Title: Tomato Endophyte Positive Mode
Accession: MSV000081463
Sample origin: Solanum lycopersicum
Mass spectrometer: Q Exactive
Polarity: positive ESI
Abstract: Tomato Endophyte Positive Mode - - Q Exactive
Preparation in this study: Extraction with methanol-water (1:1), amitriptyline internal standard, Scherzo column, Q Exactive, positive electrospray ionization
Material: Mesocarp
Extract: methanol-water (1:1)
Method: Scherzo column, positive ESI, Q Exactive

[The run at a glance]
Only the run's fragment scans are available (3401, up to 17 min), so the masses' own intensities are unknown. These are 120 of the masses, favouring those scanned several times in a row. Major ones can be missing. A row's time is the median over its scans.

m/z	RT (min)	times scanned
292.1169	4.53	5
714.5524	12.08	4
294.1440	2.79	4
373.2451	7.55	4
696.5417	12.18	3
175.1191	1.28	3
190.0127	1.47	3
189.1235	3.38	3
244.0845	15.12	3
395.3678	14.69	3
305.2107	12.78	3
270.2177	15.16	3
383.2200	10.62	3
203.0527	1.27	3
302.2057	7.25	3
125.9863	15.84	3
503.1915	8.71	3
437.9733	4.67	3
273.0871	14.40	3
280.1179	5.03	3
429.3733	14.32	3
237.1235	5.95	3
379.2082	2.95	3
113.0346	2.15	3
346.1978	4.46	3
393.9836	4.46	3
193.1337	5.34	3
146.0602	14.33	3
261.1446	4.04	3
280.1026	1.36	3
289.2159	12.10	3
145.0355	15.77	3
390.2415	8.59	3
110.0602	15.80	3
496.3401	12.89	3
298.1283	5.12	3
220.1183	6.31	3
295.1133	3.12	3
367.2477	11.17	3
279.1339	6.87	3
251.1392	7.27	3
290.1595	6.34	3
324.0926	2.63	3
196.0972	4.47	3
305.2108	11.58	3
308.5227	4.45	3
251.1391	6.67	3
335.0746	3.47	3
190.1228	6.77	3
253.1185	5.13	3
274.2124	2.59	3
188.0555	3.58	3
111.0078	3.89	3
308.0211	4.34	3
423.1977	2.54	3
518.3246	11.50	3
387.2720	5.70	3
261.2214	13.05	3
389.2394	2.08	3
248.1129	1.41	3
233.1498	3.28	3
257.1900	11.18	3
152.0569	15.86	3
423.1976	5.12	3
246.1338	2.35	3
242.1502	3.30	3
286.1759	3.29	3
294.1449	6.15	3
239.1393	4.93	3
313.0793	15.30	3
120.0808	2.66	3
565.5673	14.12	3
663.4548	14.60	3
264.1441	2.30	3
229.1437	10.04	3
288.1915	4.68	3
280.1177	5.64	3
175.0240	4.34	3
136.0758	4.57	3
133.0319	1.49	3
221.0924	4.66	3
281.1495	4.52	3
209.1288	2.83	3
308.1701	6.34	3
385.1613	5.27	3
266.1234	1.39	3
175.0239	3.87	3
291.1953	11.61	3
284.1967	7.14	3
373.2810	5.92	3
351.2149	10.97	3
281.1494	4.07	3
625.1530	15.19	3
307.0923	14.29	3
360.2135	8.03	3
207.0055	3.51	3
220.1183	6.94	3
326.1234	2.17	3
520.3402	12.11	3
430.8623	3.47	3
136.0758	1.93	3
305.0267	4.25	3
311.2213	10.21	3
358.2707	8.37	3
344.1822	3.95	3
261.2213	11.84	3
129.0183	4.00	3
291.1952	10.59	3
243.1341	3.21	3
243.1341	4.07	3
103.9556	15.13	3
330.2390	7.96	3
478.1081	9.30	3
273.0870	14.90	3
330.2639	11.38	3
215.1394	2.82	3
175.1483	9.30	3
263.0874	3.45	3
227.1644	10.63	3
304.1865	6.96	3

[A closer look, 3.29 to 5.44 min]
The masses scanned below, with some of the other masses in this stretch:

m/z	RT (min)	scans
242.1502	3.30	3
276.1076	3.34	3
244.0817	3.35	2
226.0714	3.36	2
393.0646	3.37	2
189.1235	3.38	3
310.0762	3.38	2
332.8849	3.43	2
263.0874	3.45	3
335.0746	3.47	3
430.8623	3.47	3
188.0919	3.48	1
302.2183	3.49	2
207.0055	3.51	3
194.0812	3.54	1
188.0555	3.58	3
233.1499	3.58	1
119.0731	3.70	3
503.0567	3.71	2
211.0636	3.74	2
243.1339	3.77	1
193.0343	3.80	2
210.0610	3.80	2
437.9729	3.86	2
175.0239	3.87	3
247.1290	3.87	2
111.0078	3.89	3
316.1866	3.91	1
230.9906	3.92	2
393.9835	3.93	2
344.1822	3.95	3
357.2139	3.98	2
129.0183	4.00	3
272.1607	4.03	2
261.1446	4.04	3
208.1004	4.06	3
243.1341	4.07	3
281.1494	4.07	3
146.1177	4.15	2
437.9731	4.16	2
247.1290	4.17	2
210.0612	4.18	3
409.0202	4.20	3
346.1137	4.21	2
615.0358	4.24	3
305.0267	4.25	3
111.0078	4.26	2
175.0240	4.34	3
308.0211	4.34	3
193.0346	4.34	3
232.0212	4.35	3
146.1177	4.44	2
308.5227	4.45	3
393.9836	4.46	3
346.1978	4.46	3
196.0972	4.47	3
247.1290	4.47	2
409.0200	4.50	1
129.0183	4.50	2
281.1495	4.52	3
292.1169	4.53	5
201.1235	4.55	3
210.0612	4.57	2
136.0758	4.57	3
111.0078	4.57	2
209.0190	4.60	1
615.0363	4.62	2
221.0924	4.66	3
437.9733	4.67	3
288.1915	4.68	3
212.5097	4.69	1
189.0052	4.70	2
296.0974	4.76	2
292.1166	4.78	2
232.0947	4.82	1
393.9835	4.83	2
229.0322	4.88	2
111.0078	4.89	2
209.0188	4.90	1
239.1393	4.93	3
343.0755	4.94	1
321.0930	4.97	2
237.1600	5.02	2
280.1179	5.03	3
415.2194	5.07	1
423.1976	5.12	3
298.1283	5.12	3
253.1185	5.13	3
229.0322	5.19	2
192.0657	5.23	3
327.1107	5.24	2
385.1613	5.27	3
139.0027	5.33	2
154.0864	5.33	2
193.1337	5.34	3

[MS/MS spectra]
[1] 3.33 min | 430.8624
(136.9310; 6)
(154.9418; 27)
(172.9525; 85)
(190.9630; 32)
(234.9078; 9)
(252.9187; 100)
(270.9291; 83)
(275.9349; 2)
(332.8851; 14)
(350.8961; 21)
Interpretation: Likely inorganic or metal-containing ion. Confidence 0.80.

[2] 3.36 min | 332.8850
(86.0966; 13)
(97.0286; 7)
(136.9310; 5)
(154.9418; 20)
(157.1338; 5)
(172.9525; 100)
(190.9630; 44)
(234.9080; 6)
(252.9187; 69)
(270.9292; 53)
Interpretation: Likely inorganic or metal-containing ion. Confidence 0.80.

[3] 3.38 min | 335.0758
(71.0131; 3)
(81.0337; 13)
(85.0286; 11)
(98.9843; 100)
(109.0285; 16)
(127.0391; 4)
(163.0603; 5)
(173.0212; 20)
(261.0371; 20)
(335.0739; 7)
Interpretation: Likely formula C9H19O11P ([M+H]+, ion C9H20O11P+). Confidence 1.00.
Fragment ions: 81.0337: C5H5O+; 85.0286: C4H5O2+; 98.9843: H4O4P+; 109.0285: C6H5O2+; 163.0603: C6H11O5+; 173.0212: C3H10O6P+; 261.0371: C6H14O9P+ (C3H6O2 lost); 335.0739: C9H20O11P+ precursor
Chance of each structure for C9H19O11P [M+H]+: Glycerylphosphoinositol, O=P(O)(OCC(O)CO)OC1C(O)C(O)C(O)C(O)C1O: 39%; O=P(O)(OCC(O)CO)OC1OC(CO)C(O)C(O)C1O: 4%; O=P(O)(OC(CO)CO)OC1C(O)C(O)C(O)C(O)C1O (in silico): 3%; none of these: 54%

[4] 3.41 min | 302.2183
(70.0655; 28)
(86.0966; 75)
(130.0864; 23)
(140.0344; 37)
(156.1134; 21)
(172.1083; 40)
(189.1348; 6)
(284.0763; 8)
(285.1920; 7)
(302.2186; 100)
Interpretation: Likely formula C13H27N5O3 ([M+H]+, ion C13H28N5O3+). Confidence 0.98.
Fragment ions: 70.0655: C4H8N+; 86.0966: C5H12N+; 130.0864: C6H12NO2+; 140.0344: C6H6NO3+; 156.1134: C7H14N3O+; 172.1083: C7H14N3O2+; 189.1348: C7H17N4O2+; 285.1920: C13H25N4O3+ (NH3 lost); 302.2186: C13H28N5O3+ precursor

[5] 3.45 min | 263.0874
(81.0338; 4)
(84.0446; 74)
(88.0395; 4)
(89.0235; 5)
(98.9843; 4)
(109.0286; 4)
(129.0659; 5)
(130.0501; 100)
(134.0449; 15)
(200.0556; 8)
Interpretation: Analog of .gamma.-Glutamyl-L-glutamic Acid (NC(CCC(=O)NC(CCC(=O)O)C(=O)O)C(=O)O); mass difference -14.0157, -CH2. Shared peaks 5, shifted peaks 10. Ion C9H15N2O7+, neutral C9H14N2O7. Suggests one CH2 fewer (demethylated form or lower homolog). The formula is firmer than the structure.
Fragment ions: 84.0446: C4H6NO+; 88.0395: C3H6NO2+; 109.0286: C6H5O2+; 130.0501: C5H8NO3+; 134.0449: C4H8NO4+; 200.0556: C8H10NO5+ (CH5NO2 lost)

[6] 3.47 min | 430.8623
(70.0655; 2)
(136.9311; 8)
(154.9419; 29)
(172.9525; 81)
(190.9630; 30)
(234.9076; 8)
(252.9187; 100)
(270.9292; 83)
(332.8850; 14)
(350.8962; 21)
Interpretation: Likely inorganic or metal-containing ion. Confidence 0.80.

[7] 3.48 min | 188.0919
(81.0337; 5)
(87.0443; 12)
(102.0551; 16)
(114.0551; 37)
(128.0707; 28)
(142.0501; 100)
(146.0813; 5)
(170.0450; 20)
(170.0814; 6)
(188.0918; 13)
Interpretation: The ion is C8H14NO4+. Confidence 1.00.
Fragment ions: 81.0337: C5H5O+; 87.0443: C4H7O2+; 102.0551: C4H8NO2+ (C4H6O2 lost); 114.0551: C5H8NO2+ (C3H6O2 lost); 128.0707: C6H10NO2+ (C2H4O2 lost); 142.0501: C6H8NO3+ (C2H6O lost); 146.0813: C6H12NO3+ (C2H2O lost); 170.0814: C8H12NO3+ (H2O lost); 188.0918: C8H14NO4+ precursor

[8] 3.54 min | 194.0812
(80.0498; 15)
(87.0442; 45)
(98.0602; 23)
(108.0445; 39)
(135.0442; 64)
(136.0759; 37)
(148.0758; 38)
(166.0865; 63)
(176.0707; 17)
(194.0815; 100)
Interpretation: The ion is C10H12NO3+. Confidence 0.99.
Fragment ions: 80.0498: C5H6N+; 87.0442: C4H7O2+; 98.0602: C5H8NO+ (C5H4O2 lost); 108.0445: C6H6NO+ (C4H6O2 lost); 135.0442: C8H7O2+ (C2H5NO lost); 136.0759: C8H10NO+ (C2H2O2 lost); 148.0758: C9H10NO+ (CH2O2 lost); 166.0865: C9H12NO2+ (CO lost); 176.0707: C10H10NO2+ (H2O lost); 194.0815: C10H12NO3+ precursor

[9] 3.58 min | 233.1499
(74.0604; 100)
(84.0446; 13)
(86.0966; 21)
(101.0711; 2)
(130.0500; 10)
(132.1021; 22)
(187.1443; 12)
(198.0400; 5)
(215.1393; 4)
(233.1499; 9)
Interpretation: Likely formula C10H20N2O4 ([M+H]+, ion C10H21N2O4+). Confidence 0.97.
Fragment ions: 74.0604: C3H8NO+; 84.0446: C4H6NO+; 86.0966: C5H12N+; 130.0500: C5H8NO3+; 132.1021: C6H14NO2+; 187.1443: C9H19N2O2+ (CH2O2 lost); 215.1393: C10H19N2O3+ (H2O lost); 233.1499: C10H21N2O4+ precursor

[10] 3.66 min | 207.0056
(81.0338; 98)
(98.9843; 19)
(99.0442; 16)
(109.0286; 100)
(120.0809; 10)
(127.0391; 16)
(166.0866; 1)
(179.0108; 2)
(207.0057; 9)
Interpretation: Precursor loses HPO3 to 127.0391, H3PO4 to 109.0286. Candidate ion formulas, none certain: C6H8O6P+, score 0.62; C8H8KO4+, score 0.14. The first would be C6H7O6P as [M+H]+. If C6H8O6P+: assigned ions: 127.0391 C6H7O3+, 109.0286 C6H5O2+, 99.0442 C5H7O2+, 98.9843 H4O4P+, 81.0338 C5H5O+. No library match.

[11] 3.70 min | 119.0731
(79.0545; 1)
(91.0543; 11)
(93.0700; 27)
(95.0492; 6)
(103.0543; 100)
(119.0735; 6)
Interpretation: Small ions: 103.0543 C8H7+, 91.0543 C7H7+. No confident formula. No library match.

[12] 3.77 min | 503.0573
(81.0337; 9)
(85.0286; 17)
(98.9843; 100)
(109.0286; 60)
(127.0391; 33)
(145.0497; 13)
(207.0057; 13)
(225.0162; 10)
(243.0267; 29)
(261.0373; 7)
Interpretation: [M+H]+ of C12H24O17P2; a weak lead is O=P(O)(O)OCC1OC(OC2C(COP(=O)(O)O)OC(O)C(O)C2O)C(O)C(O)C1O or something close to it. Confidence 0.51.
Fragment ions: 81.0337: C5H5O+; 85.0286: C4H5O2+; 98.9843: H4O4P+; 109.0286: C6H5O2+; 127.0391: C6H7O3+; 145.0497: C6H9O4+; 207.0057: C6H8O6P+; 225.0162: C6H10O7P+; 243.0267: C6H12O8P+; 261.0373: C6H14O9P+
Chance of each structure for C12H24O17P2 [M+H]+: O=P(O)(O)OCC1OC(OC2C(COP(=O)(O)O)OC(O)C(O)C2O)C(O)C(O)C1O: 18%; O=P(O)(O)OCC1OC(OC2OC(COP(=O)(O)O)C(O)C(O)C2O)C(O)C(O)C1O: 10%; O=P(O)(O)OCC1OC(OP(=O)(O)OCC2OC(O)C(O)C(O)C2O)C(O)C(O)C1O: 9%; O=C(COP(=O)(O)OCC(=O)C(O)C(O)C(O)COP(=O)(O)O)C(O)C(O)C(O)CO: 9%; O=P(O)(O)OC1C(O)C(O)C(O)C(O)C1OC1C(O)C(O)C(O)C(O)C1OP(=O)(O)O: 5%; none of these: 49%

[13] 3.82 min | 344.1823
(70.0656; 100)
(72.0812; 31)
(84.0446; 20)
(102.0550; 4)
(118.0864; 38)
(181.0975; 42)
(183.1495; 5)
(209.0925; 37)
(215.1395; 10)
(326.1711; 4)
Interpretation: Likely formula C15H25N3O6 ([M+H]+, ion C15H26N3O6+). Confidence 1.00.
Fragment ions: 70.0656: C4H8N+; 72.0812: C4H10N+; 84.0446: C4H6NO+; 102.0550: C4H8NO2+; 118.0864: C5H12NO2+; 181.0975: C9H13N2O2+; 183.1495: C10H19N2O+; 209.0925: C10H13N2O3+; 215.1395: C10H19N2O3+
Chance of each structure for C15H25N3O6 [M+H]+: Glu-Pro-Val, CC(C)C(NC(=O)C1CCCN1C(=O)C(N)CCC(=O)O)C(=O)O: 25%; Glu-Val-Pro, CC(C)C(NC(=O)C(N)CCC(=O)O)C(=O)N1CCCC1C(=O)O: 12%; none of these: 63%

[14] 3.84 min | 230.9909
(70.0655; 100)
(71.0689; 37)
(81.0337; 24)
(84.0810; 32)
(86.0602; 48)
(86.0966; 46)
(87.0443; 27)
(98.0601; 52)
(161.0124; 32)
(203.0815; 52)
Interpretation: No confident formula. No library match.

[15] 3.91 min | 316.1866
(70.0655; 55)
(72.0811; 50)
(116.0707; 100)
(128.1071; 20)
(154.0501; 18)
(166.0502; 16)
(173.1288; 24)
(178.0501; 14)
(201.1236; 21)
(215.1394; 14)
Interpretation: [M+H]+ of C14H25N3O5; a weak lead is Thr-Val-Pro, CC(C)C(NC(=O)C(N)C(C)O)C(=O)N1CCCC1C(=O)O or something close to it. Confidence 0.51. Class: Carboxylic acids and derivatives.
Fragment ions: 70.0655: C4H8N+; 72.0811: C4H10N+; 116.0707: C5H10NO2+; 128.1071: C7H14NO+; 154.0501: C7H8NO3+; 166.0502: C8H8NO3+; 173.1288: C8H17N2O2+; 201.1236: C9H17N2O3+; 215.1394: C10H19N2O3+
Chance of each structure for C14H25N3O5 [M+H]+: Thr-Val-Pro, CC(C)C(NC(=O)C(N)C(C)O)C(=O)N1CCCC1C(=O)O: 23%; Val-Thr-Pro, CC(C)C(N)C(=O)NC(C(=O)N1CCCC1C(=O)O)C(C)O: 9%; none of these: 68%

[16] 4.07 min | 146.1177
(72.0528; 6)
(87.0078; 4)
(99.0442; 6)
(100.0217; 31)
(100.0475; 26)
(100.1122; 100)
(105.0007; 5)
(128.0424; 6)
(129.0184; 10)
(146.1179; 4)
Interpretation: The ion is C7H16NO2+. Confidence 1.00.
Fragment ions: 100.1122: C6H14N+ (CH2O2 lost); 146.1179: C7H16NO2+ precursor

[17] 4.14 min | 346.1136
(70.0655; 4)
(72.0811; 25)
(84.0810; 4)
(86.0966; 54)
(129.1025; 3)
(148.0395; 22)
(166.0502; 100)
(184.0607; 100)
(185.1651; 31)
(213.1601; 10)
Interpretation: The ion is C14H20NO9+. Confidence 0.92.
Fragment ions: 70.0655: C4H8N+; 72.0811: C4H10N+; 86.0966: C5H12N+; 148.0395: C8H6NO2+; 166.0502: C8H8NO3+; 184.0607: C8H10NO4+

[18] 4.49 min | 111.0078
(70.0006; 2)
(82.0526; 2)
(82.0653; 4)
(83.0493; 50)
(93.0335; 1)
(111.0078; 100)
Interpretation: The ion is C5H3O3+. May be an in-source fragment.

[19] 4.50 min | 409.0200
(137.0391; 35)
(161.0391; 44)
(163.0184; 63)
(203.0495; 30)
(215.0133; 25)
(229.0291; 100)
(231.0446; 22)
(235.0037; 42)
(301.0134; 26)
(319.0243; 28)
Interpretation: Likely metal adduct ion. Confidence 0.76.

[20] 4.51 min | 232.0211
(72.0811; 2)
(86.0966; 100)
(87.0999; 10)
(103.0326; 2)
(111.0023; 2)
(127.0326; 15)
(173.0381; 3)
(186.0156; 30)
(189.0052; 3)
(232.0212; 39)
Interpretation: The ion is C7H10N3O2S2+. This scan alone may not settle the call. Much of the strong signal is not assigned to this ion.

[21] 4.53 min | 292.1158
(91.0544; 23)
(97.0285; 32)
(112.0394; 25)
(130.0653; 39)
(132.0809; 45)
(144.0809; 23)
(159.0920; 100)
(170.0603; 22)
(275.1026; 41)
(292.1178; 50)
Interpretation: Small ions: 159.0920 C10H11N2+, 132.0809 C9H10N+, 130.0653 C9H8N+, 112.0394 C5H6NO2+, 97.0285 C5H5O2+, 91.0544 C7H7+. No confident formula. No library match.

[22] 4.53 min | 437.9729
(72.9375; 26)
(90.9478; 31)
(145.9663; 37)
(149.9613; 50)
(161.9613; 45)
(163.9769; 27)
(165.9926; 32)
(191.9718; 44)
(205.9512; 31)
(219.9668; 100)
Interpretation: Likely inorganic or metal-containing ion. Confidence 0.80.

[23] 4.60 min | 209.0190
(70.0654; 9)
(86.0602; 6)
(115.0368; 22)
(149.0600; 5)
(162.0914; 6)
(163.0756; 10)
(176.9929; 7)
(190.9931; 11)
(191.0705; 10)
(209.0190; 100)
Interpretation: Precursor loses CH4O to 176.9929. No confident formula. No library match.

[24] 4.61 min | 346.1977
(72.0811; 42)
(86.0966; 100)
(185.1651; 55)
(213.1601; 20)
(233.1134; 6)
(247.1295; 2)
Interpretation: Likely formula C15H27N3O6 ([M+H]+, ion C15H28N3O6+). Confidence 0.98.
Fragment ions: 72.0811: C4H10N+; 86.0966: C5H12N+; 185.1651: C10H21N2O+; 213.1601: C11H21N2O2+; 233.1134: C9H17N2O5+

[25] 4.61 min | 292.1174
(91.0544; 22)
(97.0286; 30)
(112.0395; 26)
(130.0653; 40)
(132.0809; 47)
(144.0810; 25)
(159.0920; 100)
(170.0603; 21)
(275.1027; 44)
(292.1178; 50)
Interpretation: Tentative composition C15H18NO5+. This scan alone may not settle the call. Confidence 0.71.
Fragment ions: 91.0544: C7H7+; 97.0286: C5H5O2+; 112.0395: C5H6NO2+; 130.0653: C9H8N+; 132.0809: C9H10N+; 144.0810: C10H10N+; 170.0603: C11H8NO+; 292.1178: C15H18NO5+ precursor

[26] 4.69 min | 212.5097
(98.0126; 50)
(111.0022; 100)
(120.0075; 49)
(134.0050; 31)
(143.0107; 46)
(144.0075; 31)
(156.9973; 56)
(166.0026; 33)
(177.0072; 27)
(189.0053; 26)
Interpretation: No confident formula. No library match.

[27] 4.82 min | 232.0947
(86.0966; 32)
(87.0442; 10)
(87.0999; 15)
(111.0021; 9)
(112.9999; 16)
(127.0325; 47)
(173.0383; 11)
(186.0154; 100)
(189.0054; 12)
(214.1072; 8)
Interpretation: The ion is C11H15NNaO3+. This ion alone may not settle the call.

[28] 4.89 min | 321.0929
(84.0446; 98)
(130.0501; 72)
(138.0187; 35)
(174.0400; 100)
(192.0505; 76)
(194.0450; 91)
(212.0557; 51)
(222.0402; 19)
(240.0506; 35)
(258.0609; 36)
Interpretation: Likely formula C11H16N2O9 ([M+H]+, ion C11H17N2O9+). Confidence 1.00. Class: Carboxylic acids and derivatives.
Fragment ions: 84.0446: C4H6NO+; 130.0501: C5H8NO3+; 138.0187: C6H4NO3+; 174.0400: C6H8NO5+; 192.0505: C6H10NO6+; 194.0450: C9H8NO4+; 212.0557: C9H10NO5+; 222.0402: C10H8NO5+; 240.0506: C10H10NO6+; 258.0609: C10H12NO7+ (CH5NO2 lost)

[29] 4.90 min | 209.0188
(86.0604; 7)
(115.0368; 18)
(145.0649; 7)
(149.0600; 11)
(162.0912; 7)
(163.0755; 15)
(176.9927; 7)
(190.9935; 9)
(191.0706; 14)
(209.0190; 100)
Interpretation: Precursor loses CH4O to 176.9927. No confident formula. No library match.

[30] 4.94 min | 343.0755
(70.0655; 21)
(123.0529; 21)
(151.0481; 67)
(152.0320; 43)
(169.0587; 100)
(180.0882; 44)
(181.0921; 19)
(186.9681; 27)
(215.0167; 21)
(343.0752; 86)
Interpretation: Comes out with scan 28, and together they fit one molecule, C11H16N2O9, as [M+H]+ there and [M+Na]+ here. The ion is then C11H16N2NaO9+.
Fragment ions: 70.0655: C4H8N+; 123.0529: C4H8N2NaO+; 151.0481: C5H8N2NaO2+; 152.0320: C5H7NNaO3+; 169.0587: C5H10N2NaO3+; 215.0167: C6H8NaO7+; 343.0752: C11H16N2NaO9+ precursor

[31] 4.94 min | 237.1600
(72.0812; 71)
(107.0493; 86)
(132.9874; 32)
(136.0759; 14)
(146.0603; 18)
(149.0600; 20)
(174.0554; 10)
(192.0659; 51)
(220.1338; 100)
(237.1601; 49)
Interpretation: [M+H]+ of C13H20N2O2, probably N-(4-aminobutyl)-3-(4-hydroxyphenyl)propanimidic acid, NCCCCNC(=O)CCc1ccc(O)cc1. Confidence 0.74.
Fragment ions: 72.0812: C4H10N+ (*CCCCN); 107.0493: C7H7O+ hydroxybenzyl; 136.0759: C8H10NO+; 149.0600: C9H9O2+ (*C(=O)CCc1ccc(O)cc1); 220.1338: C13H18NO2+ (NH3 lost); 237.1601: C13H21N2O2+ precursor
Chance of each structure for C13H20N2O2 [M+H]+: N-(4-aminobutyl)-3-(4-hydroxyphenyl)propanimidic acid, NCCCCNC(=O)CCc1ccc(O)cc1: 74%; none of these: 26%

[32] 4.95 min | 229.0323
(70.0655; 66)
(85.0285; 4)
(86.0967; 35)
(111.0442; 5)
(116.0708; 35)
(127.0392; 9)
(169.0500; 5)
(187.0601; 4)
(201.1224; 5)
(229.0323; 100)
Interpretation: Small ions: 127.0392 C6H7O3+, 85.0285 C4H5O2+. No confident formula. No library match.

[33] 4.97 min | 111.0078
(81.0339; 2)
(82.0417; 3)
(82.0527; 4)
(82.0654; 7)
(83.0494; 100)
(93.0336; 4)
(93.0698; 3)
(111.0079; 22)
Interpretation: Tentative composition C5H3O3+. May be an in-source fragment.

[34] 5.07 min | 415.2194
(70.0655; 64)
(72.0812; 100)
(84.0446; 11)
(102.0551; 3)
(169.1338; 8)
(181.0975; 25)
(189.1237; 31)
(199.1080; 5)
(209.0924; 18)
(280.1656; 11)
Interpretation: Likely formula C18H30N4O7 ([M+H]+, ion C18H31N4O7+). Confidence 1.00. Class: Polypeptides.
Fragment ions: 70.0655: C4H8N+; 72.0812: C4H10N+; 84.0446: C4H6NO+; 169.1338: C9H17N2O+; 181.0975: C9H13N2O2+; 189.1237: C8H17N2O3+; 199.1080: C9H15N2O3+; 209.0924: C10H13N2O3+; 280.1656: C14H22N3O3+
Chance of each structure for C18H30N4O7 [M+H]+: CC(NC(=O)C(NC(=O)C1CCCN1C(=O)C(N)CCC(=O)O)C(C)C)C(=O)O (in silico): 15%; none of these: 85%

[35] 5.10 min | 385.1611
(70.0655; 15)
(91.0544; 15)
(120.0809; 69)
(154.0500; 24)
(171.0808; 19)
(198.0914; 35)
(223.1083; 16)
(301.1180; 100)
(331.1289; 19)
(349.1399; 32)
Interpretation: Likely formula C17H24N2O8 ([M+H]+, ion C17H25N2O8+). Confidence 0.99. Class: Carboxylic acids and derivatives.
Fragment ions: 70.0655: C4H8N+; 91.0544: C7H7+; 120.0809: C8H10N+; 154.0500: C7H8NO3+; 171.0808: C12H11O+; 198.0914: C13H12NO+; 223.1083: C11H15N2O3+; 301.1180: C16H17N2O4+; 331.1289: C17H19N2O5+ (3 H2O lost); 349.1399: C17H21N2O6+ (2 H2O lost)
Chance of each structure for C17H24N2O8 [M+H]+: O=C(O)CNC(=O)C(Cc1ccccc1)NCC(=O)C(O)C(O)C(O)CO (in silico): 9%; O=C(O)CNC(=O)C(Cc1ccccc1)NCC1(O)OC(CO)C(O)C1O (in silico): 6%; none of these: 85%

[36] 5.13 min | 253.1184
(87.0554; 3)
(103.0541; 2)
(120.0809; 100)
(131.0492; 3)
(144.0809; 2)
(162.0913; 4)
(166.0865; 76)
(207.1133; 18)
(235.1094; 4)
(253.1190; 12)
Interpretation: Ser-phe, NC(CO)C(=O)NC(Cc1ccccc1)C(=O)O or a close isomer (C12H16N2O4, [M+H]+). Confidence 0.91.
Fragment ions: 120.0809: C8H10N+; 166.0865: C9H12NO2+ (C3H5NO2 lost); 207.1133: C11H15N2O2+ (CH2O2 lost); 253.1190: C12H17N2O4+ precursor

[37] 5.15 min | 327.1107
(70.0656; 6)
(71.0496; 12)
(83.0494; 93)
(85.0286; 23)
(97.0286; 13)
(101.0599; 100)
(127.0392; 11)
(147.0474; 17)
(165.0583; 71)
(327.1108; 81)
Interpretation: Precursor loses C6H10O5 to 165.0583, C6H12O6 to 147.0474. Small ions: 127.0392 C6H7O3+, 101.0599 C5H9O2+, 97.0286 C5H5O2+, 85.0286 C4H5O2+, 83.0494 C5H7O+, 71.0496 C4H7O+, 70.0656 C4H8N+. No confident formula. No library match.

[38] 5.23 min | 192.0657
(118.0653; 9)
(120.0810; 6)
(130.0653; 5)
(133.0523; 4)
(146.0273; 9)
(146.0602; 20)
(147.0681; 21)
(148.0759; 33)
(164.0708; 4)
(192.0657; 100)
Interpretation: The ion is C10H10NO3+. Confidence 0.99.
Fragment ions: 118.0653: C8H8N+ (C2H2O3 lost); 120.0810: C8H10N+ (C2O3 lost); 130.0653: C9H8N+ (CH2O3 lost); 133.0523: C8H7NO+•; 146.0602: C9H8NO+ (CH2O2 lost); 147.0681: C9H9NO+•; 148.0759: C9H10NO+ (CO2 lost); 164.0708: C9H10NO2+ (CO lost); 192.0657: C10H10NO3+ precursor

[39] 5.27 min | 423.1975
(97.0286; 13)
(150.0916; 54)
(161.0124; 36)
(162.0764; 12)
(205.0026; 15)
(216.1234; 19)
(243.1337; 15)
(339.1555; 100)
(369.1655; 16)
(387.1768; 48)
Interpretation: Likely formula C17H30N2O10 ([M+H]+, ion C17H31N2O10+). Confidence 0.81.
Fragment ions: 97.0286: C5H5O2+; 150.0916: C9H12NO+; 162.0764: C6H12NO4+; 216.1234: C10H18NO4+; 243.1337: C11H19N2O4+; 339.1555: C16H23N2O6+; 369.1655: C17H25N2O7+ (3 H2O lost); 387.1768: C17H27N2O8+ (2 H2O lost)

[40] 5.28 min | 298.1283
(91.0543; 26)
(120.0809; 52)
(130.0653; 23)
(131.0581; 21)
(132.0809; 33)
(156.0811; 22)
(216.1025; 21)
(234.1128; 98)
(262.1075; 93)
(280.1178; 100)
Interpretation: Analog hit: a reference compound | O=CC(NC(Cc1ccccc1)C(=O)O)C(O)C(O)C(O)CO | [M+H]+ | delta -30.0106 | -CH2O. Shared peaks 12, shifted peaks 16. Ion C14H20NO6+, neutral C14H19NO6. The scaffold is a hypothesis.
Fragment ions: 91.0543: C7H7+; 120.0809: C8H10N+; 130.0653: C9H8N+; 132.0809: C9H10N+; 156.0811: C11H10N+; 216.1025: C13H14NO2+; 234.1128: C13H16NO3+ (CH2O2 + H2O lost); 262.1075: C14H16NO4+ (2 H2O lost); 280.1178: C14H18NO5+ (H2O lost)

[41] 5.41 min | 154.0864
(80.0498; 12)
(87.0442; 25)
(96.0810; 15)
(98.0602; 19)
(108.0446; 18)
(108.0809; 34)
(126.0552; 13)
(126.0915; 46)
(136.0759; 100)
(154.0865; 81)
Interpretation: The ion is C8H12NO2+. Confidence 1.00.
Fragment ions: 80.0498: C5H6N+ (C3H6O2 lost); 87.0442: C4H7O2+ (C4H5N lost); 96.0810: C6H10N+ (C2H2O2 lost); 98.0602: C5H8NO+ (C3H4O lost); 108.0446: C6H6NO+ (C2H6O lost); 108.0809: C7H10N+ (CH2O2 lost); 126.0552: C6H8NO2+ (C2H4 lost); 126.0915: C7H12NO+ (CO lost); 136.0759: C8H10NO+ (H2O lost); 154.0865: C8H12NO2+ precursor

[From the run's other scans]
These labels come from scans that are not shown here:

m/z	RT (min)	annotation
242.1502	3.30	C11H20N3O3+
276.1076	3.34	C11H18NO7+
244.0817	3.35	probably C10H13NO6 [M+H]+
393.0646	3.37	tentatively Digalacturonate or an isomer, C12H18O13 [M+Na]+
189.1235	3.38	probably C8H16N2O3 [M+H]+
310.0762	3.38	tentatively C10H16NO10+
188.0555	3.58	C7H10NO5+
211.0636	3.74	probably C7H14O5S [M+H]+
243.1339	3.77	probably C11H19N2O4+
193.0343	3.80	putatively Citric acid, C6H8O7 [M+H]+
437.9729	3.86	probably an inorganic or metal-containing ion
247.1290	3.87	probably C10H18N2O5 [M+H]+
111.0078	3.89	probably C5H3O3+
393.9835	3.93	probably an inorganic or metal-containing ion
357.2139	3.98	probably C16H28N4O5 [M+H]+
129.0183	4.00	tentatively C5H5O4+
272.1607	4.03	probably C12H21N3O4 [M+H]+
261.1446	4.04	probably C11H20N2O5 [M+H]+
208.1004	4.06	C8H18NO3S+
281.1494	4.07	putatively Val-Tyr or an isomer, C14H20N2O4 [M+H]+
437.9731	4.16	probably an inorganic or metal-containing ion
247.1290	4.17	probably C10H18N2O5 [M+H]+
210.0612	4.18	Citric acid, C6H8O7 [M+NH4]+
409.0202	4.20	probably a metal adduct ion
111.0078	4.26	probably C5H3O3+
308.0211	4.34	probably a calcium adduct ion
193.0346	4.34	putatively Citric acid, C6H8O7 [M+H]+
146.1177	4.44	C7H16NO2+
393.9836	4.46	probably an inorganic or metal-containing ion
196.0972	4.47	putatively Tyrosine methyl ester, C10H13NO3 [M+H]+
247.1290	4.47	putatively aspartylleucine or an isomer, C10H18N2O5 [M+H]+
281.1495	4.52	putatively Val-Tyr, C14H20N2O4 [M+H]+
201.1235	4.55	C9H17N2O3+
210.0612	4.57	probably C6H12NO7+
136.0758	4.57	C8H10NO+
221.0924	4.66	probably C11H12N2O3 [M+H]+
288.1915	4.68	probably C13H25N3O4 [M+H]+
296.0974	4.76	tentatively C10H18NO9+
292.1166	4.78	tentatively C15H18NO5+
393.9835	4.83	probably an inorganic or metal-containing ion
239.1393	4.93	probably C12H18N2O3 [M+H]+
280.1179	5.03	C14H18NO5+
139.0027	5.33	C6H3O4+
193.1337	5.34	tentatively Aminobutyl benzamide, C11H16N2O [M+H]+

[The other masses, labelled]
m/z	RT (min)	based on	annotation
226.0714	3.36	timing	probably [M+H-H2O]+ of the molecule that gives 244.0817 (C10H13NO6)
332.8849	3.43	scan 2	probably an inorganic or metal-containing ion
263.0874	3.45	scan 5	C9H15N2O7+
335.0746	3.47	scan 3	probably C9H19O11P [M+H]+
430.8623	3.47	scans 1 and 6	probably an inorganic or metal-containing ion
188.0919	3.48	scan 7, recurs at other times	C8H14NO4+ (perhaps background, or a peak's tail)
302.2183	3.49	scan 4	probably C13H27N5O3 [M+H]+
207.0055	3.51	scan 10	no label
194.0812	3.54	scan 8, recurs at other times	C10H12NO3+ (perhaps background, or a peak's tail)
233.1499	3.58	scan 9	probably C10H20N2O4 [M+H]+
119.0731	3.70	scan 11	no label
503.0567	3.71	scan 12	tentatively O=P(O)(O)OCC1OC(OC2C(COP(=O)(O)O)OC(O)C(O)C2O)C(O)C(O)C1O or an isomer, C12H24O17P2 [M+H]+
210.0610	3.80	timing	probably [M+NH4]+ of the molecule that gives 193.0343 (putatively Citric acid)
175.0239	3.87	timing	probably [M+H-H2O]+ of the molecule that gives 193.0343 (putatively Citric acid)
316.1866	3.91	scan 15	tentatively Thr-Val-Pro or an isomer, C14H25N3O5 [M+H]+
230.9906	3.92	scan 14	no label
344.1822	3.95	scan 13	probably C15H25N3O6 [M+H]+
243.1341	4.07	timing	probably [M+H-H2O]+ of the molecule that gives 261.1446 (C11H20N2O5)
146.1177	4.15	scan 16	C7H16NO2+
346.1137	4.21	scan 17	C14H20NO9+
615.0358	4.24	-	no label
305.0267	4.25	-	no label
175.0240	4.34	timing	probably [M+H-H2O]+ of the molecule that gives 193.0346 (putatively Citric acid)
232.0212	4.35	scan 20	probably C7H10N3O2S2+ (the spectrum may be mixed)
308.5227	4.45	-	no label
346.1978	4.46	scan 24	probably C15H27N3O6 [M+H]+
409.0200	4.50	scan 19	probably a metal adduct ion
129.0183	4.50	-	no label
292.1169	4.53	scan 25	tentatively C15H18NO5+
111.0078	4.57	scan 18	probably C5H3O3+
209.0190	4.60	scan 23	no label
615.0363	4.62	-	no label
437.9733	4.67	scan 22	probably an inorganic or metal-containing ion
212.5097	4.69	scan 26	no label
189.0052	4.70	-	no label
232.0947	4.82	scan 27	probably C11H15NNaO3+
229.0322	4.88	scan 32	no label
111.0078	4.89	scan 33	tentatively C5H3O3+
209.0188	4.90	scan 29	no label
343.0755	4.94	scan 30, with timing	probably [M+Na]+ of the molecule that gives 321.0930 (C11H16N2O9)
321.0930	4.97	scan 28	probably C11H16N2O9 [M+H]+
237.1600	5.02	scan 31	likely N-(4-aminobutyl)-3-(4-hydroxyphenyl)propanimidic acid, C13H20N2O2 [M+H]+
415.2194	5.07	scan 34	probably C18H30N4O7 [M+H]+
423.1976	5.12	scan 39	probably C17H30N2O10 [M+H]+
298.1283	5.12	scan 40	probably C14H19NO6 [M+H]+
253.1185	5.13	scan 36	Ser-phe or an isomer, C12H16N2O4 [M+H]+
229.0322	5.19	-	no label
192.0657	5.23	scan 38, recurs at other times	C10H10NO3+ (perhaps background, or a peak's tail)
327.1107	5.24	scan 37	no label
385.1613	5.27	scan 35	probably C17H24N2O8 [M+H]+
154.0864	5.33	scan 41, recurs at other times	C8H12NO2+ (perhaps background, or a peak's tail)

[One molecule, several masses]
- At 3.35 min, 2 masses probably come from one molecule, C10H13NO6: 244.0817 [M+H]+ and 226.0714 [M+H-H2O]+.
- At 3.80 min, 3 masses probably come from one molecule, putatively Citric acid (C6H8O7): 193.0343 [M+H]+, 210.0610 [M+NH4]+ and 175.0239 [M+H-H2O]+.
- At 4.04 min, 2 masses probably come from one molecule, C11H20N2O5: 261.1446 [M+H]+ and 243.1341 [M+H-H2O]+.
- At 4.34 min, 2 masses probably come from one molecule, putatively Citric acid (C6H8O7): 193.0346 [M+H]+ and 175.0240 [M+H-H2O]+.
- At 4.97 min, 2 masses probably come from one molecule, C11H16N2O9: 321.0930 [M+H]+ and 343.0755 [M+Na]+.